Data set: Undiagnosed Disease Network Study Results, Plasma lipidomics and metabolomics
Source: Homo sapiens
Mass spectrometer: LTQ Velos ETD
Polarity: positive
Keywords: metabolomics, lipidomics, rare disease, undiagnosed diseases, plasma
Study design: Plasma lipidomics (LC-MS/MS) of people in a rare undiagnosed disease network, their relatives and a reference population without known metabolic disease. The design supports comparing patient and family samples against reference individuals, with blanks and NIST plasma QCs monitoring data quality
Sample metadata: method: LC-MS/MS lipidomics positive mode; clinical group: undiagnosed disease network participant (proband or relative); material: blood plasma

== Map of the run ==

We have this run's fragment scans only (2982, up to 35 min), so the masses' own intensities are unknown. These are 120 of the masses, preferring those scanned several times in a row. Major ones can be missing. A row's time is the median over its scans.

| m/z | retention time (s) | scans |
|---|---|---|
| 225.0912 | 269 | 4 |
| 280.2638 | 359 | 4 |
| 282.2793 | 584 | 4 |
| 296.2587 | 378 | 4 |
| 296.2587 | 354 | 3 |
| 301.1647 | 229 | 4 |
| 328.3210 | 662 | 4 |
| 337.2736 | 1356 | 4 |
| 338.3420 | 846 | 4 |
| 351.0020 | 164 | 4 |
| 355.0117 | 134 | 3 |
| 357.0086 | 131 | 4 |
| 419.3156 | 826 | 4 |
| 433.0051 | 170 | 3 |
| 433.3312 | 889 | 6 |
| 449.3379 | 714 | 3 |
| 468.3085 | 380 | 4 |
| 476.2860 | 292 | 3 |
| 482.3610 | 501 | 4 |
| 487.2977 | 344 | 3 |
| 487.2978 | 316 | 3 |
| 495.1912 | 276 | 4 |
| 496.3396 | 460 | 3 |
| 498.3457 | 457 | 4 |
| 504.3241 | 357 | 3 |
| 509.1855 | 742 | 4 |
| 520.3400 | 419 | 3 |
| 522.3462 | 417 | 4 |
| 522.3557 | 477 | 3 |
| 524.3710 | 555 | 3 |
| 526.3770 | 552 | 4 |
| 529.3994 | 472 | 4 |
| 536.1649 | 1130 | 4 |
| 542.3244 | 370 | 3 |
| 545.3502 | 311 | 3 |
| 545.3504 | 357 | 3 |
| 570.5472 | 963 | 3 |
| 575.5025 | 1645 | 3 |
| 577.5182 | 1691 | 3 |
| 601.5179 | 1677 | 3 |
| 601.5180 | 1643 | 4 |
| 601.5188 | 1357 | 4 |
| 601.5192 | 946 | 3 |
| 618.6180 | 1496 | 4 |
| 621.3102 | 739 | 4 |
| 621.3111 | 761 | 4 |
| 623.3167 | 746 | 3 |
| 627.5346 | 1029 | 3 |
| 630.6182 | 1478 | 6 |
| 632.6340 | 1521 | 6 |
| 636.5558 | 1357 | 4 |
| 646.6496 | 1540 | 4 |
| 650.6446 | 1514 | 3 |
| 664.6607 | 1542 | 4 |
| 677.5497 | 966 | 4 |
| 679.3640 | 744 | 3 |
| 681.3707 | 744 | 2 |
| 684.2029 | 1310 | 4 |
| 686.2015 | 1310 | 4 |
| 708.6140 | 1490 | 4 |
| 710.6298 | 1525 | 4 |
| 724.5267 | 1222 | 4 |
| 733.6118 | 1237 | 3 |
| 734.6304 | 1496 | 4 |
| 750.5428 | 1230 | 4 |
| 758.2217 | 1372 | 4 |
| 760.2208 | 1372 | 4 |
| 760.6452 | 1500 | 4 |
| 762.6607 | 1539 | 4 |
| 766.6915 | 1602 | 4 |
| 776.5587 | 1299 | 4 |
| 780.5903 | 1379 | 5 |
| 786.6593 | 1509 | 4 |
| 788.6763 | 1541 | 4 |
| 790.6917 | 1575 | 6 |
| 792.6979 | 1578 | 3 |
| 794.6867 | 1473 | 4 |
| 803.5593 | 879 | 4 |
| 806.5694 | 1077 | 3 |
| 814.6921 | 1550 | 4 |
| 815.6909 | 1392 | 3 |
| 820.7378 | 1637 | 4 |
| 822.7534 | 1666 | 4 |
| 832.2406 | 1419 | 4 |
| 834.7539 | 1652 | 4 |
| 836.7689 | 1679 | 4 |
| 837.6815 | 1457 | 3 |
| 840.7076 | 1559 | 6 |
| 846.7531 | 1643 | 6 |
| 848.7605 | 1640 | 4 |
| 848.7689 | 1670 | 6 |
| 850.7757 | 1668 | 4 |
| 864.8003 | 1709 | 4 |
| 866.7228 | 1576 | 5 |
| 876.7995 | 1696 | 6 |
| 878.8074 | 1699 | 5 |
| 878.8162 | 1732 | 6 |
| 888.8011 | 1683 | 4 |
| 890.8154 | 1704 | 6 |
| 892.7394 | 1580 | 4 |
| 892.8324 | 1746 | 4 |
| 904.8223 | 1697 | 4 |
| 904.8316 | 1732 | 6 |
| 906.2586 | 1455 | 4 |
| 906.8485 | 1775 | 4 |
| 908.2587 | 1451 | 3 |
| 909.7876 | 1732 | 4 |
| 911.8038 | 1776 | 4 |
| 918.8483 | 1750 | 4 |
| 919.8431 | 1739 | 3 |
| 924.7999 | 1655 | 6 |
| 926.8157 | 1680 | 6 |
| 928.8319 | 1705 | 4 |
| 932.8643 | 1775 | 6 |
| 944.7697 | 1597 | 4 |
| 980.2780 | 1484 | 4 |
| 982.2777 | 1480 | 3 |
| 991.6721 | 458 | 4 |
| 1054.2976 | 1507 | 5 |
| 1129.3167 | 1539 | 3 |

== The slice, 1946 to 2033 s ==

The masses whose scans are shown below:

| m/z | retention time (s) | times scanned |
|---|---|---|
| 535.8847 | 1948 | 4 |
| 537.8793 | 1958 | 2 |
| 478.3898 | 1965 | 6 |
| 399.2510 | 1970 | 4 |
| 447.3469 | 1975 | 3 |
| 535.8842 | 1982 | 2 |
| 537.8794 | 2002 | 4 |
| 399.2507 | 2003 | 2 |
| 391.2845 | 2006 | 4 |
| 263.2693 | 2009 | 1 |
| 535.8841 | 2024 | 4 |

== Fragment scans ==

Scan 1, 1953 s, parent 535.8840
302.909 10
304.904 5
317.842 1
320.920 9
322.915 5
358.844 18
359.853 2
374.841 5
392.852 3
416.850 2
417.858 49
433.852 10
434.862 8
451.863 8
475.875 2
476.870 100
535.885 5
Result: Reads as inorganic or metal-containing ion. (p = 0.80)

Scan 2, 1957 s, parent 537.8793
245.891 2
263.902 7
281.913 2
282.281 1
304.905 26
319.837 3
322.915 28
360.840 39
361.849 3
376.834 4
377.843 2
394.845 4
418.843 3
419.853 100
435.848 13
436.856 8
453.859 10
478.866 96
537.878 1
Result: Reads as inorganic or metal-containing ion. (p = 0.80)

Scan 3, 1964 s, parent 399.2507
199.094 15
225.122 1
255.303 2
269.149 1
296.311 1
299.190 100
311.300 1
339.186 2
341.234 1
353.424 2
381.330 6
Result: Ion formula C18H40O7P+; adduct and structure open. A better scan would help confirm this. Some main peaks are unassigned, so the spectrum may be mixed.

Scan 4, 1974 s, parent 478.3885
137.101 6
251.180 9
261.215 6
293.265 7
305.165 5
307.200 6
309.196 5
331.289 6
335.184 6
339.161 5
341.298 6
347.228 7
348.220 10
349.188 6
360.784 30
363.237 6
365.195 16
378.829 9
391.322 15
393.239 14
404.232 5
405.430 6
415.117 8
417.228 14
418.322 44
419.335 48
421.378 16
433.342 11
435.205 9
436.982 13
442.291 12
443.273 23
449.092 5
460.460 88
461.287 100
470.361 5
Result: Ion formula probably C29H52NO4+. A better scan would help confirm this.

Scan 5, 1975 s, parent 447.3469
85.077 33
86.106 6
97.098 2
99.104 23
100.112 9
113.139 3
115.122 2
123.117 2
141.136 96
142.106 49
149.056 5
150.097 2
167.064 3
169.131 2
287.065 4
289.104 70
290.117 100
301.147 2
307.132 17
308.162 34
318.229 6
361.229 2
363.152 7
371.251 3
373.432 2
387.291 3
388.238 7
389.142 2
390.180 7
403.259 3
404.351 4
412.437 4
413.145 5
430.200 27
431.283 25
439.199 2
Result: Ion formula probably C28H47O4+. A better scan would help confirm this. Some main peaks are unassigned, so the spectrum may be mixed.

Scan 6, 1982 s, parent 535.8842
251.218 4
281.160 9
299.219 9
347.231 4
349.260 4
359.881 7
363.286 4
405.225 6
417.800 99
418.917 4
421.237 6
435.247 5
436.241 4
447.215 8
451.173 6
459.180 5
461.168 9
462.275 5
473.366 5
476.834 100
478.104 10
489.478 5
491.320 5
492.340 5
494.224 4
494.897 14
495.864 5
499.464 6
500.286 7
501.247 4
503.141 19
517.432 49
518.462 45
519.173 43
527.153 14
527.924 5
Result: Reads as inorganic or metal-containing ion. A better scan would help confirm this. (p = 0.78)

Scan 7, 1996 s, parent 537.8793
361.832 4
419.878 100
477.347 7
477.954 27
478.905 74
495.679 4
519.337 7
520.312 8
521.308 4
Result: Reads as inorganic or metal-containing ion. (p = 0.80)

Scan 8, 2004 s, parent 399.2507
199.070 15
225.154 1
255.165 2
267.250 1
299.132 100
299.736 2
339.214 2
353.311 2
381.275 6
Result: Ion formula C18H40O7P+; adduct and structure open. A better scan would help confirm this. Some main peaks are unassigned, so the spectrum may be mixed.

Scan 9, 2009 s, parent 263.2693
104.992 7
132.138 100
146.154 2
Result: Ion formula probably C14H35N2O2+. (p = 0.74).
Assigned peaks: 132.138 C7H18NO+

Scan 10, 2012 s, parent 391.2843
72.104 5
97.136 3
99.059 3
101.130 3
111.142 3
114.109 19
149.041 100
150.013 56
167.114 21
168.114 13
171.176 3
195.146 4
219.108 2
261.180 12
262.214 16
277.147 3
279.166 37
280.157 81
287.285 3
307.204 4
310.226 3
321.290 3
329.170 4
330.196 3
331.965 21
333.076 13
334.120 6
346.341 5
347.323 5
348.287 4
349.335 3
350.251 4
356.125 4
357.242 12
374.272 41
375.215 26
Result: Ion formula probably C24H39O4+. Some main peaks are unassigned, so the spectrum may be mixed.

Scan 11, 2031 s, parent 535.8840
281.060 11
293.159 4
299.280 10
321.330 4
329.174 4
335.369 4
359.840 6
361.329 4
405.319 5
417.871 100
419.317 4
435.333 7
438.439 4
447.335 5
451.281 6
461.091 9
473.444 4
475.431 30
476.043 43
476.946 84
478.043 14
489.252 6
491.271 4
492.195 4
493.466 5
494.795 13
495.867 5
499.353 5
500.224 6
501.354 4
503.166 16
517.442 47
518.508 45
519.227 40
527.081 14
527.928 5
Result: Reads as inorganic or metal-containing ion. A better scan would help confirm this. (p = 0.78)

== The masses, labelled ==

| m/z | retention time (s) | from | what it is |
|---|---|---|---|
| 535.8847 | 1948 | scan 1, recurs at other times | probably an inorganic or metal-containing ion (perhaps background, or a peak's tail) |
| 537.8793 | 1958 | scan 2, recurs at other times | probably an inorganic or metal-containing ion (perhaps background, or a peak's tail) |
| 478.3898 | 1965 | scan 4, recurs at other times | tentatively C29H52NO4+ (perhaps background, or a peak's tail) |
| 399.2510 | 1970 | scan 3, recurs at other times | probably C18H40O7P+ (the spectrum may be mixed) (perhaps background, or a peak's tail) |
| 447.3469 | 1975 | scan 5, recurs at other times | tentatively C28H47O4+ (the spectrum may be mixed) (perhaps background, or a peak's tail) |
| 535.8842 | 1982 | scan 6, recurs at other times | probably an inorganic or metal-containing ion (perhaps background, or a peak's tail) |
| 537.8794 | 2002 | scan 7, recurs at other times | probably an inorganic or metal-containing ion (perhaps background, or a peak's tail) |
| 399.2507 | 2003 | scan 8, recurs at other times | probably C18H40O7P+ (the spectrum may be mixed) (perhaps background, or a peak's tail) |
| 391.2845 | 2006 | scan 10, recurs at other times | tentatively C24H39O4+ (the spectrum may be mixed) (perhaps background, or a peak's tail) |
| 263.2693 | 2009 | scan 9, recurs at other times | tentatively C14H35N2O2+ (perhaps background, or a peak's tail) |
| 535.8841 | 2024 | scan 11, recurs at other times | probably an inorganic or metal-containing ion (perhaps background, or a peak's tail) |